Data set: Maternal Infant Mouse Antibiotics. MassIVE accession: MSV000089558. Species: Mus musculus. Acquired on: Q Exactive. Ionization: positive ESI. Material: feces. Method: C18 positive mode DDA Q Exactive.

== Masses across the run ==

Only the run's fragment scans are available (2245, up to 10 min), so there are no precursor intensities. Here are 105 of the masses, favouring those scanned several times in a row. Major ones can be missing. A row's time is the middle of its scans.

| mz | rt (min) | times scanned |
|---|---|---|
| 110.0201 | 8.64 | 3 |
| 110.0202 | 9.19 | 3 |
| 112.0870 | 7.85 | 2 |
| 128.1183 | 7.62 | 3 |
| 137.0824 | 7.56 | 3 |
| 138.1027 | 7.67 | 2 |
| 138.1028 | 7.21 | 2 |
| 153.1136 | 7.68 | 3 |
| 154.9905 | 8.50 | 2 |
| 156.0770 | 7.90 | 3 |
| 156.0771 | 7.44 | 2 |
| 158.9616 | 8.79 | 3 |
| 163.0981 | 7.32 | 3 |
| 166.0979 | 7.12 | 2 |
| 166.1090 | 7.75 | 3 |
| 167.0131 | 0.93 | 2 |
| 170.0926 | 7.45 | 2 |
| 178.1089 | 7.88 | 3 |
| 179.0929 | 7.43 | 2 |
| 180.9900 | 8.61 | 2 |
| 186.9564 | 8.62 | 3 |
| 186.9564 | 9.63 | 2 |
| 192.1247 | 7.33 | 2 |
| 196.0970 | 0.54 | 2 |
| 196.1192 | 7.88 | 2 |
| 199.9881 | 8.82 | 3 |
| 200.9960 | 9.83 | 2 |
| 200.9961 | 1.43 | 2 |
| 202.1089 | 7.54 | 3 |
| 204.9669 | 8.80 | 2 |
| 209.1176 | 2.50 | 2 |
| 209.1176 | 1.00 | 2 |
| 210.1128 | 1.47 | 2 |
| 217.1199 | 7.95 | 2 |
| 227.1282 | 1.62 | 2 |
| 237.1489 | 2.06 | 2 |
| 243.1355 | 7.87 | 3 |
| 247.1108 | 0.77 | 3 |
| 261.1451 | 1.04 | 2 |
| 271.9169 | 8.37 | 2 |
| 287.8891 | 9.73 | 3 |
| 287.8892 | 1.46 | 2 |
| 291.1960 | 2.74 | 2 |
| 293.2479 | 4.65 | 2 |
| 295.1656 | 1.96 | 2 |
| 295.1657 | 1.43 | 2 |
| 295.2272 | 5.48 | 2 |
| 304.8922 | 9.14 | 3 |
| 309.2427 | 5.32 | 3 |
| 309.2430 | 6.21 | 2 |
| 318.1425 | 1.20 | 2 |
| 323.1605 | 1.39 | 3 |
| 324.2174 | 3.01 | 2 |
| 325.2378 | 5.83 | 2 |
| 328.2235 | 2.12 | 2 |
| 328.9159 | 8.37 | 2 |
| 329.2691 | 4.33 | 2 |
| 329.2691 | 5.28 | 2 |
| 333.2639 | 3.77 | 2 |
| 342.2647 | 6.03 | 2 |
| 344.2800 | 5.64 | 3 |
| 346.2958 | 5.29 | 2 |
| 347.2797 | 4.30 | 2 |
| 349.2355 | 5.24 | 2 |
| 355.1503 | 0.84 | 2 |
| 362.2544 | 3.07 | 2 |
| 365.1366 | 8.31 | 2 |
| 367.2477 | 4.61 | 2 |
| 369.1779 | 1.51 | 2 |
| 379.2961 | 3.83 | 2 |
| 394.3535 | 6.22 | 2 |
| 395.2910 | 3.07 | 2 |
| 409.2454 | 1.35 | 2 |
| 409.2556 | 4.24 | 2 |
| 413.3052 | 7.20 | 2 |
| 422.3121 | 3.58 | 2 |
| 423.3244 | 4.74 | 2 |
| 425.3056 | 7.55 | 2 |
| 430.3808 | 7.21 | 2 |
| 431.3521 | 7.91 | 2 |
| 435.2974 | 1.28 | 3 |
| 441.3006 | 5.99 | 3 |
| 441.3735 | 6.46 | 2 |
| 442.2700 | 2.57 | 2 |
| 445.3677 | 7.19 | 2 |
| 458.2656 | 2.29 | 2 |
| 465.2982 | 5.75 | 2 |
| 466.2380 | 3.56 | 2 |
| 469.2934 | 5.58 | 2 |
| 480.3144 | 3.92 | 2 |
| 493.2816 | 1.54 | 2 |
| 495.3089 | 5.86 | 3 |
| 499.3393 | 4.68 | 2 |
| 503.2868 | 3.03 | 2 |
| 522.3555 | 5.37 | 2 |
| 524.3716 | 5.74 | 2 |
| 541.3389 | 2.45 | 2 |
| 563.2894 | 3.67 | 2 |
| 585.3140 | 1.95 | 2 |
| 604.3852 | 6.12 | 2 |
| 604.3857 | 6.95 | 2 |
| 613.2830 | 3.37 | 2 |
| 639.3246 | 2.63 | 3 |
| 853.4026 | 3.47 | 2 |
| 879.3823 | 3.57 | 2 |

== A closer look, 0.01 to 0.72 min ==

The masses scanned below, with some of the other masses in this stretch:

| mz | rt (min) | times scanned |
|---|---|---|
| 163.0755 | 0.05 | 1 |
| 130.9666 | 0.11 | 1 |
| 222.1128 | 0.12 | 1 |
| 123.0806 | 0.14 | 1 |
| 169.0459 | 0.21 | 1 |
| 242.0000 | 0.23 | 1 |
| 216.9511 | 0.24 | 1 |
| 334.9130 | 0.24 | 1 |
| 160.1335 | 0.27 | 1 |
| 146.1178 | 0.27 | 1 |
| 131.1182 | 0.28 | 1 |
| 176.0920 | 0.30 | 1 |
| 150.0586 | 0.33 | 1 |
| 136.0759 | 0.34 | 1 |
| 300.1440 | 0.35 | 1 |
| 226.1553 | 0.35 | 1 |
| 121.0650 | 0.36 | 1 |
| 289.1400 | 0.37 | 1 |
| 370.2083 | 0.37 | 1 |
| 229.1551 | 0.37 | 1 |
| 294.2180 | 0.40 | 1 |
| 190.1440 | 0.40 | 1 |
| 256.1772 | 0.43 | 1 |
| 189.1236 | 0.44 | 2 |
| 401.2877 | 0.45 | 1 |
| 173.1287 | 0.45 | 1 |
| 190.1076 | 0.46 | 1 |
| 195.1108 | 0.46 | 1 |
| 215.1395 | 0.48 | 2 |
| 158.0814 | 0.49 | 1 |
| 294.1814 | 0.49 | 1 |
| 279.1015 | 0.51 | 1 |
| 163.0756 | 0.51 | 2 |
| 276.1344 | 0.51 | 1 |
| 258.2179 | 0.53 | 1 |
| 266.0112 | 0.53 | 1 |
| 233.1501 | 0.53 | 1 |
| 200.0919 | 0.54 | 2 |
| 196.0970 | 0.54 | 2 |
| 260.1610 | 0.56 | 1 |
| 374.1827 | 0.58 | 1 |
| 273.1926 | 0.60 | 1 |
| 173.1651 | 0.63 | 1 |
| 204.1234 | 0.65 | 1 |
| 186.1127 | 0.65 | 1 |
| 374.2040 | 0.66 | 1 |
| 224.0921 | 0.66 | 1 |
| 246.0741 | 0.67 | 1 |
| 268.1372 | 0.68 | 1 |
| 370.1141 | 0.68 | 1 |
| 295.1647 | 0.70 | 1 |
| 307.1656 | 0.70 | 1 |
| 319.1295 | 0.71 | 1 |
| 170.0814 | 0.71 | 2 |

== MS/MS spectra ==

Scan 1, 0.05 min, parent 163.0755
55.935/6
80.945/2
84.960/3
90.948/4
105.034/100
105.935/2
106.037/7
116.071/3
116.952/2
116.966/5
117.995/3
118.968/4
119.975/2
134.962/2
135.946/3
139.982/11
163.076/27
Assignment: The ion is C10H11O2+. (p = 0.99).
Fragment ions: 163.076: precursor; 105.034: C7H5O+ (C3H6O lost)

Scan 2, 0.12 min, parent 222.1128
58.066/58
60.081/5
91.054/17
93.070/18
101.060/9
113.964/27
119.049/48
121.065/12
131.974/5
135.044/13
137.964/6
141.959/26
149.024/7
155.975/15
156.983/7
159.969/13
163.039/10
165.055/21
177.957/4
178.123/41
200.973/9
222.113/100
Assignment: The ion is C12H16NO3+. (p = 1.00).
Fragment ions: 222.113: precursor; 178.123: C11H16NO+ (CO2 lost); 165.055: C9H9O3+ (C3H7N lost); 163.039: C9H7O3+ (C3H9N lost); 149.024: C8H5O3+ (C4H11N lost); 135.044: C8H7O2+ (C4H9NO lost); 121.065: C8H9O+ (C4H7NO2 lost); 119.049: C8H7O+ (C4H9NO2 lost); 101.060: C5H9O2+ (C7H7NO lost); 93.070: C7H9+ (C5H7NO3 lost); 91.054: C7H7+ (C5H9NO3 lost); 60.081: C3H10N+ (C9H6O3 lost); 58.066: C3H8N+ (C9H8O3 lost)

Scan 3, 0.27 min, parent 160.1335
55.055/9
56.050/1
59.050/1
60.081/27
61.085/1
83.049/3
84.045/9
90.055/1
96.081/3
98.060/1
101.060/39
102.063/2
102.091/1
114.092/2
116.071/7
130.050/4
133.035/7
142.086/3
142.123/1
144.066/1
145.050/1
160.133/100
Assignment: The ion is C8H18NO2+. (p = 1.00).
Fragment ions: 160.133: precursor; 116.071: C5H10NO2+ (C3H8 lost); 114.092: C6H12NO+ (C2H6O lost); 101.060: C5H9O2+ (C3H9N lost); 96.081: C6H10N+; 84.045: C4H6NO+; 83.049: C5H7O+; 60.081: C3H10N+ (C5H8O2 lost); 55.055: C4H7+ (C4H11NO2 lost)

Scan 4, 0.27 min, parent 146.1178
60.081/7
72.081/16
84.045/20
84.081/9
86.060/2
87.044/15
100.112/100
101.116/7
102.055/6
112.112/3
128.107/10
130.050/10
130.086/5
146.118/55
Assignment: The ion is C7H16NO2+. (p = 1.00). Class: Carboxylic acids and derivatives.
Fragment ions: 146.118: precursor; 130.086: C6H12NO2+ (CH4 lost); 128.107: C7H14NO+ (H2O lost); 102.055: C4H8NO2+ (C3H8 lost); 100.112: C6H14N+ (CH2O2 lost); 87.044: C4H7O2+ (C3H9N lost); 84.081: C5H10N+ (C2H6O2 lost); 84.045: C4H6NO+; 72.081: C4H10N+ (C3H6O2 lost); 60.081: C3H10N+ (C4H6O2 lost)

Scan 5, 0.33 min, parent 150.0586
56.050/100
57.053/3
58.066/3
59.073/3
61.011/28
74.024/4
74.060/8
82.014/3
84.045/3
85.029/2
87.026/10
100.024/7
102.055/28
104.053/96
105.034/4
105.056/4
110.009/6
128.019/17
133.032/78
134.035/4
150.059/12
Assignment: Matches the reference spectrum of Methionine. Formula C5H11NO2S, ion [M+H]+, structure CSCCC(N)C(=O)O. Compound class: Organic acids and derivatives / Carboxylic acids and derivatives.
Fragment ions: 150.059: precursor; 133.032: C5H9O2S+ (NH3 lost); 104.053: C4H10NS+ (CH2O2 lost); 102.055: C4H8NO2+ (CH4S lost); 87.026: C4H7S+ (CH5NO2 lost); 85.029: C4H5O2+; 84.045: C4H6NO+; 74.060: C3H8NO+ (C2H4OS lost); 74.024: C2H4NO2+ (C3H8S lost); 61.011: C2H5S+ (C3H7NO2 lost); 56.050: C3H6N+ (C2H6O2S lost)

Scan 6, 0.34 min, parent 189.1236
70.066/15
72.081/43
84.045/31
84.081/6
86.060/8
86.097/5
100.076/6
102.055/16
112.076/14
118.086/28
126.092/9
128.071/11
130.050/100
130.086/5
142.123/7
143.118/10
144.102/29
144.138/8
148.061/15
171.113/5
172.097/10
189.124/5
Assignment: Likely formula C8H16N2O3 ([M+H]+, ion C8H17N2O3+). (p = 0.96). Class: Carboxylic acids and derivatives.
Ranked candidates for C8H16N2O3 [M+H]+: 0.15 Ala-Val, CC(N)C(=O)NC(C(=O)O)C(C)C; 0.04 2-(3-aminopropanoylamino)-3-methylbutanoic acid, CC(C)C(NC(=O)CCN)C(=O)O; 0.81 none of these
Fragment ions: 189.124: precursor; 172.097: C8H14NO3+ (NH3 lost); 171.113: C8H15N2O2+ (H2O lost); 144.102: C7H14NO2+ (CH3NO lost); 143.118: C7H15N2O+ (CH2O2 lost); 130.086: C6H12NO2+ (C2H5NO lost); 130.050: C5H8NO3+ (C3H9N lost); 128.071: C6H10NO2+ (C2H7NO lost); 126.092: C7H12NO+ (CH5NO2 lost); 118.086: C5H12NO2+ (C3H5NO lost); 112.076: C6H10NO+ (C2H7NO2 lost); 102.055: C4H8NO2+ (C4H9NO lost); 100.076: C5H10NO+ (C3H7NO2 lost); 86.097: C5H12N+ (C3H5NO3 lost); 86.060: C4H8NO+ (C4H9NO2 lost); 84.081: C5H10N+ (C3H7NO3 lost); 84.045: C4H6NO+ (C4H11NO2 lost); 72.081: C4H10N+ (C4H7NO3 lost); 70.066: C4H8N+ (C4H9NO3 lost)

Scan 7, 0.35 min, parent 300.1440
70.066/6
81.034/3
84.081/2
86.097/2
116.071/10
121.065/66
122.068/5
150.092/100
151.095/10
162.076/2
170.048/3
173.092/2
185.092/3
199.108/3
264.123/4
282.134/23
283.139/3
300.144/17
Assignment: Likely formula C14H21NO6 ([M+H]+, ion C14H22NO6+). (p = 0.99).
Ranked candidates for C14H21NO6 [M+H]+: 0.07 OCC1OC(O)(CNCCc2ccc(O)cc2)C(O)C1O (in silico); 0.07 O=C(CNCCc1ccc(O)cc1)C(O)C(O)C(O)CO (in silico); 0.86 none of these
Fragment ions: 300.144: precursor; 282.134: C14H20NO5+ (H2O lost); 150.092: C9H12NO+ (C5H10O5 lost); 121.065: C8H9O+ (C6H13NO5 lost); 116.071: C5H10NO2+ (C9H12O4 lost); 70.066: C4H8N+

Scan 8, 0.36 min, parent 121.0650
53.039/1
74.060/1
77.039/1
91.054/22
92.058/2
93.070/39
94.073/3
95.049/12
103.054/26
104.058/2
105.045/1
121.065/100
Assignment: The ion is C8H9O+. (p = 1.00).
Fragment ions: 121.065: precursor; 103.054: C8H7+ (H2O lost); 95.049: C6H7O+ (C2H2 lost); 93.070: C7H9+ (CO lost); 91.054: C7H7+ (CH2O lost)

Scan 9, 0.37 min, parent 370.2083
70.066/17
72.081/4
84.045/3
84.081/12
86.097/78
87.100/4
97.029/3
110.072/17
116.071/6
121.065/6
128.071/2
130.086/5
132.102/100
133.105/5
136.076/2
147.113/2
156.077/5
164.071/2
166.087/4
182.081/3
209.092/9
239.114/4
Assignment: Ranked ion formulas (unconfirmed): C15H32NO9+ 0.14. Fragments with one fitting formula: 156.077 C6H10N3O2+, 132.102 C6H14NO2+, 121.065 C8H9O+, 116.071 C5H10NO2+, 110.072 C5H8N3+, 86.097 C5H12N+, 84.081 C5H10N+, 70.066 C4H8N+. Commonly read as 110.072 (histidine immonium), 86.097 (leucine or isoleucine immonium), 70.066 (proline immonium), though other structures fit.

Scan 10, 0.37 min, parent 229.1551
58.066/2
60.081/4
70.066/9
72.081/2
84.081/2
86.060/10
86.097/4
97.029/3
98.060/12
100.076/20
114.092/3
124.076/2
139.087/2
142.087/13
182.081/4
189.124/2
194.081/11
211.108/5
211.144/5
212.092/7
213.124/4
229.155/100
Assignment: Best ion formula, uncertain: C11H21N2O3+. (p = 0.59).
Fragment ions: 229.155: precursor; 213.124: C10H17N2O3+ (CH4 lost); 211.144: C11H19N2O2+ (H2O lost); 189.124: C8H17N2O3+ (C3H4 lost); 142.087: C7H12NO2+ (C4H9NO lost); 139.087: C7H11N2O+ (C4H10O2 lost); 124.076: C7H10NO+ (C4H11NO2 lost); 114.092: C6H12NO+ (C5H9NO2 lost); 100.076: C5H10NO+ (C6H11NO2 lost); 98.060: C5H8NO+ (C6H13NO2 lost); 97.029: C5H5O2+ (C6H16N2O lost); 86.097: C5H12N+ (C6H9NO3 lost); 86.060: C4H8NO+ (C7H13NO2 lost); 84.081: C5H10N+ (C6H11NO3 lost); 72.081: C4H10N+ (C7H11NO3 lost); 70.066: C4H8N+ (C7H13NO3 lost); 60.081: C3H10N+ (C8H11NO3 lost); 58.066: C3H8N+ (C8H13NO3 lost)

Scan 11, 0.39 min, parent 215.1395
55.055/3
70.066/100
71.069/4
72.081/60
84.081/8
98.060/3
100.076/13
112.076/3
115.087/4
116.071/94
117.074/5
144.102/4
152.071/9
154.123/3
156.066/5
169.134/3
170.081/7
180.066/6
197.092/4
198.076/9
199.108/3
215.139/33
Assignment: C10H18N2O3, [M+H]+: Valylproline or an isomer (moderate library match). CC(C)C(N)C(=O)N1CCCC1C(=O)O. (Organic acids and derivatives > Carboxylic acids and derivatives).
Fragment ions: 215.139: precursor; 170.081: C8H12NO3+ (C2H7N lost); 116.071: C5H10NO2+ (C5H9NO lost); 84.081: C5H10N+ (C5H9NO3 lost); 72.081: C4H10N+ (C6H9NO3 lost); 70.066: C4H8N+ (C6H11NO3 lost); 55.055: C4H7+ (C6H12N2O3 lost)

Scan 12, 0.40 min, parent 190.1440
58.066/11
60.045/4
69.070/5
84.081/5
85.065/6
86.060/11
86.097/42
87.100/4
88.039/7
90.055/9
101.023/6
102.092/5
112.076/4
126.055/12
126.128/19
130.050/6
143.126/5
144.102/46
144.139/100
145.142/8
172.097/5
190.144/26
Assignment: Likely formula C9H19NO3 ([M+H]+, ion C9H20NO3+). (p = 0.99). Class: Carboxylic acids and derivatives.
Ranked candidates for C9H19NO3 [M+H]+: 0.10 CCC(C)C(NC(C)CO)C(=O)O; 0.90 none of these
Fragment ions: 190.144: precursor; 144.139: C8H18NO+ (CH2O2 lost); 144.102: C7H14NO2+ (C2H6O lost); 126.128: C8H16N+ (CH2O2 + H2O lost); 102.092: C5H12NO+ (C4H8O2 lost); 101.023: C4H5O3+; 90.055: C3H8NO2+ (C6H12O lost); 88.039: C3H6NO2+ (C6H14O lost); 86.097: C5H12N+ (C4H8O3 lost); 86.060: C4H8NO+ (C5H12O2 lost); 85.065: C5H9O+ (C4H11NO2 lost); 84.081: C5H10N+ (C4H10O3 lost); 69.070: C5H9+ (C4H11NO3 lost); 58.066: C3H8N+ (C6H12O3 lost)

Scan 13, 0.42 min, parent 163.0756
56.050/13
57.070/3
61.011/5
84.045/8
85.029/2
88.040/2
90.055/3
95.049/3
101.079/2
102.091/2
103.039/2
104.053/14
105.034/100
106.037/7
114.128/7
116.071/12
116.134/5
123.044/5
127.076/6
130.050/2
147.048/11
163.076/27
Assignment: The ion is C10H11O2+. (p = 0.91).
Ranked candidates: 0.18 Benzoylacetone, CC(=O)CC(=O)c1ccccc1 as [M+H]+; 0.08 Allyl benzoate, C=CCOC(=O)c1ccccc1 as [M+H]+; 0.04 2-hydroxypropyl benzoate, CC(O)COC(=O)c1ccccc1 as [M+H-H2O]+; 0.70 none of these
Fragment ions: 163.076: precursor; 123.044: C7H7O2+ (C3H4 lost); 105.034: C7H5O+ (C3H6O lost)

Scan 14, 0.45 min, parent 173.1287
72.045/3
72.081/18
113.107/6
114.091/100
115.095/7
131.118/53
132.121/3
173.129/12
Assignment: [M+H]+, C8H16N2O2, CC(=O)NCCCCNC(C)=O, N-(4-acetamidobutyl)acetamide [level 2]. Compound class: Organic acids and derivatives > Carboxylic acids and derivatives.
Fragment ions: 173.129: precursor; 131.118: C6H15N2O+ (C2H2O lost); 114.091: C6H12NO+ (piece *CCCCNC(C)=O); 113.107: C6H13N2+ (C2H4O2 lost); 72.081: C4H10N+ (C4H7NO2 lost); 72.045: C3H6NO+ (C5H11NO lost)

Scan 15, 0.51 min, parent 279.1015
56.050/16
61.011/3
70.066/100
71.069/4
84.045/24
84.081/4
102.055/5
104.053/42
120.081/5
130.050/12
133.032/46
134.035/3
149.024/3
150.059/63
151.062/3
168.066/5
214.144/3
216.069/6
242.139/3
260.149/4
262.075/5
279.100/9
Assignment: C10H18N2O5S, seen as [M+H]+; assigned to gamma-Glutamylmethionine, CSCCC(NC(=O)CCC(N)C(=O)O)C(=O)O. (p = 0.95). Class: Carboxylic acids and derivatives.
Ranked candidates for C10H18N2O5S [M+H]+: 0.95 gamma-Glutamylmethionine, CSCCC(NC(=O)CCC(N)C(=O)O)C(=O)O; 0.05 none of these
Fragment ions: 279.100: precursor; 262.075: C10H16NO5S+ (NH3 lost); 216.069: C9H14NO3S+ (CH5NO2 lost); 168.066: C8H10NO3+; 150.059: C5H12NO2S+ (piece *NC(CCSC)C(=O)O); 133.032: C5H9O2S+ (piece *C(CCSC)C(=O)O); 130.050: C5H8NO3+ (piece *C(=O)CCC(N)C(=O)O); 120.081: C8H10N+; 104.053: C4H10NS+ (C6H9NO5 lost); 102.055: C4H8NO2+ (piece *CCC(N)C(=O)O); 84.045: C4H6NO+ (C6H13NO4S lost); 70.066: C4H8N+; 56.050: C3H6N+

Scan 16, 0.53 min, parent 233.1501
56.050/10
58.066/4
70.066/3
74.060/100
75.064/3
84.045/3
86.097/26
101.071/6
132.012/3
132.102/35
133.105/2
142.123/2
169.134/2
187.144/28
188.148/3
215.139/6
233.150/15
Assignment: The ion is C10H21N2O4+. (p = 1.00). Class: Carboxylic acids and derivatives.
Fragment ions: 233.150: precursor; 215.139: C10H19N2O3+ (H2O lost); 187.144: C9H19N2O2+ (CH2O2 lost); 132.102: C6H14NO2+ (C4H7NO2 lost); 101.071: C4H9N2O+ (C6H12O3 lost); 86.097: C5H12N+ (C5H9NO4 lost); 74.060: C3H8NO+ (C7H13NO3 lost); 56.050: C3H6N+ (C7H15NO4 lost)

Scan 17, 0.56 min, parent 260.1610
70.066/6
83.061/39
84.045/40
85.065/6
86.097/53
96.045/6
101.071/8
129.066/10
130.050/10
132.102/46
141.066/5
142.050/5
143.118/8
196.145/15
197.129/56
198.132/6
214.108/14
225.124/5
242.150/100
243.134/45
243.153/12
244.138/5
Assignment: Likely formula C11H21N3O4 ([M+H]+, ion C11H22N3O4+). (p = 0.98). Class: Carboxylic acids and derivatives.
Ranked candidates for C11H21N3O4 [M+H]+: 0.10 Gln-Ile, CCC(C)C(NC(=O)C(N)CCC(N)=O)C(=O)O; 0.06 Gln-Leu, CC(C)CC(NC(=O)C(N)CCC(N)=O)C(=O)O; 0.84 none of these
Fragment ions: 243.134: C11H19N2O4+ (NH3 lost); 242.150: C11H20N3O3+ (H2O lost); 225.124: C11H17N2O3+ (H2O + NH3 lost); 214.108: C10H16NO4+ (CH6N2 lost); 197.129: C10H17N2O2+ (CH5NO2 lost); 196.145: C10H18N3O+ (CH2O2 + H2O lost); 143.118: C7H15N2O+ (C4H7NO3 lost); 142.050: C6H8NO3+ (C5H14N2O lost); 141.066: C6H9N2O2+ (C5H13NO2 lost); 132.102: C6H14NO2+ (C5H8N2O2 lost); 130.050: C5H8NO3+ (C6H14N2O lost); 129.066: C5H9N2O2+ (C6H13NO2 lost); 101.071: C4H9N2O+ (C7H13NO3 lost); 96.045: C5H6NO+ (C6H16N2O3 lost); 86.097: C5H12N+ (C6H10N2O4 lost); 85.065: C5H9O+ (C6H13N3O3 lost); 84.045: C4H6NO+ (C7H16N2O3 lost); 83.061: C4H7N2+ (C7H15NO4 lost); 70.066: C4H8N+ (C7H14N2O4 lost)

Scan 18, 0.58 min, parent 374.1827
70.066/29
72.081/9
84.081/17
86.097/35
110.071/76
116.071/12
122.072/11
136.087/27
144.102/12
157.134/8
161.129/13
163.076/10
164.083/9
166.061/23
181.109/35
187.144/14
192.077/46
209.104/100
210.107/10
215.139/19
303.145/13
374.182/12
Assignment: Likely CC(N)C(=O)NC(Cc1cnc[nH]1)C(=O)NC(Cc1ccccc1)C(=O)O or a close isomer (C18H23N5O4, [M+H]+). (p = 0.72).
Fragment ions: 374.182: precursor; 303.145: C15H19N4O3+ (C3H5NO lost); 215.139: C10H19N2O3+ (C8H5N3O lost); 209.104: C9H13N4O2+ (C9H11NO2 lost); 192.077: C9H10N3O2+ (C9H14N2O2 lost); 187.144: C9H19N2O2+ (C9H5N3O2 lost); 181.109: C8H13N4O+ (C10H11NO3 lost); 166.061: C7H8N3O2+; 164.083: C8H10N3O+; 163.076: C10H11O2+; 161.129: C7H17N2O2+; 157.134: C8H17N2O+; 144.102: C7H14NO2+; 136.087: C7H10N3+; 122.072: C6H8N3+; 116.071: C5H10NO2+; 110.071: C5H8N3+; 86.097: C5H12N+; 84.081: C5H10N+; 72.081: C4H10N+; 70.066: C4H8N+

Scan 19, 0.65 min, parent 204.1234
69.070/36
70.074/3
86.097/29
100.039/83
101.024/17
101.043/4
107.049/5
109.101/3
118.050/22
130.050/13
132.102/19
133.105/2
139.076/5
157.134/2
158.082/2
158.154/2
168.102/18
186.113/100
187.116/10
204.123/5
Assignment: The ion is C9H18NO4+. (p = 1.00).
Fragment ions: 204.123: precursor; 186.113: C9H16NO3+ (H2O lost); 168.102: C9H14NO2+ (2 H2O lost); 139.076: C8H11O2+; 132.102: C6H14NO2+ (C3H4O2 lost); 130.050: C5H8NO3+ (C4H10O lost); 118.050: C4H8NO3+ (C5H10O lost); 107.049: C7H7O+; 101.024: C4H5O3+ (C5H13NO lost); 100.039: C4H6NO2+ (C5H12O2 lost); 86.097: C5H12N+ (C4H6O4 lost); 69.070: C5H9+ (C4H9NO4 lost)

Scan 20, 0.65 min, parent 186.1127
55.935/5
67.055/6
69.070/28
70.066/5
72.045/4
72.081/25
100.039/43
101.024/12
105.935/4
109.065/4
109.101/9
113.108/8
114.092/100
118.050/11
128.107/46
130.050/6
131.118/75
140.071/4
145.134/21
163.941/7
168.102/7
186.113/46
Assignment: The ion is C9H16NO3+. (p = 1.00).
Fragment ions: 186.113: precursor; 168.102: C9H14NO2+ (H2O lost); 130.050: C5H8NO3+ (C4H8 lost); 128.107: C7H14NO+ (C2H2O2 lost); 118.050: C4H8NO3+ (C5H8 lost); 114.092: C6H12NO+ (C3H4O2 lost); 109.101: C8H13+ (CH3NO3 lost); 101.024: C4H5O3+ (C5H11N lost); 100.039: C4H6NO2+ (C5H10O lost); 72.081: C4H10N+ (C5H6O3 lost); 72.045: C3H6NO+ (C6H10O2 lost); 70.066: C4H8N+ (C5H8O3 lost); 69.070: C5H9+ (C4H7NO3 lost); 67.055: C5H7+ (C4H9NO3 lost)

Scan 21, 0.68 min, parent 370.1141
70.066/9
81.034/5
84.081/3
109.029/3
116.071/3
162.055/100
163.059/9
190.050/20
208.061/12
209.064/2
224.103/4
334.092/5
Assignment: Likely formula C16H19NO9 ([M+H]+, ion C16H20NO9+). (p = 0.96).
Fragment ions: 334.092: C16H16NO7+ (2 H2O lost); 208.061: C10H10NO4+ (C6H10O5 lost); 190.050: C10H8NO3+ (C6H12O6 lost); 162.055: C9H8NO2+; 81.034: C5H5O+; 70.066: C4H8N+

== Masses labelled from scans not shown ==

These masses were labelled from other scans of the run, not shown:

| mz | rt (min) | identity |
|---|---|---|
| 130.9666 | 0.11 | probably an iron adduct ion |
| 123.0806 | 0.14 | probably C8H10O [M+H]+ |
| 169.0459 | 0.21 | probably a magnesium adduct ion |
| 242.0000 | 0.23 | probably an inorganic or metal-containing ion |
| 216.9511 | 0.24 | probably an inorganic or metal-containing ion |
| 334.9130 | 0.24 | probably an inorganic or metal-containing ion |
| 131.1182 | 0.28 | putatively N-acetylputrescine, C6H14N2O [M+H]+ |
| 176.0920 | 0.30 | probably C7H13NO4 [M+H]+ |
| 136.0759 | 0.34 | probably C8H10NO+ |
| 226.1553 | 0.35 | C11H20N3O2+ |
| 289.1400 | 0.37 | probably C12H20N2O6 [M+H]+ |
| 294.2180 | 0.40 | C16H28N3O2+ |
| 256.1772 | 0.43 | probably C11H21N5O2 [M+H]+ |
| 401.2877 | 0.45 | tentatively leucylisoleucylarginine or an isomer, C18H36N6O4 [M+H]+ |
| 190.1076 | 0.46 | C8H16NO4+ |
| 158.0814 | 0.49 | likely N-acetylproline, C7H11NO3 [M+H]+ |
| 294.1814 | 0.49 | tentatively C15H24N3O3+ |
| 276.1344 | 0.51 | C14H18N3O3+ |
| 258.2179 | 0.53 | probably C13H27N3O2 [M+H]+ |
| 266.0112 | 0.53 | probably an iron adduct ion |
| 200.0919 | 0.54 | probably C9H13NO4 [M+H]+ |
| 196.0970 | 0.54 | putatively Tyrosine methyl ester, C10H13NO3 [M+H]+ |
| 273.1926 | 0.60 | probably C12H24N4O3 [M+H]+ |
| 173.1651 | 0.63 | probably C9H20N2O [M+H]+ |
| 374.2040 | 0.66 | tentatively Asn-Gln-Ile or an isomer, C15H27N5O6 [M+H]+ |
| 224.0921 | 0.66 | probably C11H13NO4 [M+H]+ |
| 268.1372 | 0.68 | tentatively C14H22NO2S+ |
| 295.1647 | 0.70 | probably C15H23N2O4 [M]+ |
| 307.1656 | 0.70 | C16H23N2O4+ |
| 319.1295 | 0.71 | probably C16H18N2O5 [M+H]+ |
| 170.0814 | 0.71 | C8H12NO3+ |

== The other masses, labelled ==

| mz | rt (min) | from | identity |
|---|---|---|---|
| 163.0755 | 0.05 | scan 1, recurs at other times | C10H11O2+ (perhaps background, or a peak's tail) |
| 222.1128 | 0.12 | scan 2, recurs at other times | C12H16NO3+ (perhaps background, or a peak's tail) |
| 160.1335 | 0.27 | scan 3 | C8H18NO2+ |
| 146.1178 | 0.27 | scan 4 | C7H16NO2+ |
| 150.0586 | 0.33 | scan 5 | putatively Methionine, C5H11NO2S [M+H]+ |
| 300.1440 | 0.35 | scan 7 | probably C14H21NO6 [M+H]+ |
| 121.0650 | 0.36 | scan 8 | C8H9O+ |
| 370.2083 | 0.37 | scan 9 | unknown |
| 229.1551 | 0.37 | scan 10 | tentatively C11H21N2O3+ |
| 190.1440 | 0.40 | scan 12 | probably C9H19NO3 [M+H]+ |
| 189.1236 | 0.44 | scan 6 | probably C8H16N2O3 [M+H]+ |
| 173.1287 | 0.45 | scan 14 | putatively N-(4-acetamidobutyl)acetamide, C8H16N2O2 [M+H]+ |
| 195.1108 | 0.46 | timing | probably [M+Na]+ of the molecule that gives 173.1287 (putatively N-(4-acetamidobutyl)acetamide) |
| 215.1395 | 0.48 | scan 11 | tentatively Valylproline or an isomer, C10H18N2O3 [M+H]+ |
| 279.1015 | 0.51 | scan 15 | gamma-Glutamylmethionine, C10H18N2O5S [M+H]+ |
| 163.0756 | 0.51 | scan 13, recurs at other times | C10H11O2+ (perhaps background, or a peak's tail) |
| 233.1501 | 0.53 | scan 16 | C10H21N2O4+ |
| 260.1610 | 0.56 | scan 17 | probably C11H21N3O4 [M+H]+ |
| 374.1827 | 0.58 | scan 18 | likely CC(N)C(=O)NC(Cc1cnc[nH]1)C(=O)NC(Cc1ccccc1)C(=O)O or an isomer, C18H23N5O4 [M+H]+ |
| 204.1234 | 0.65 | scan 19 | C9H18NO4+ |
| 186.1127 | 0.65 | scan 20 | C9H16NO3+ |
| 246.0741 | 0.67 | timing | probably [M+Na]+ of the molecule that gives 224.0921 (C11H13NO4) |
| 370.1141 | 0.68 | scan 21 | probably C16H19NO9 [M+H]+ |

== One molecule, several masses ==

- At 0.45 min, 2 masses probably come from one molecule, putatively N-(4-acetamidobutyl)acetamide (C8H16N2O2): 173.1287 [M+H]+ and 195.1108 [M+Na]+.
- At 0.66 min, 2 masses probably come from one molecule, C11H13NO4: 224.0921 [M+H]+ and 246.0741 [M+Na]+.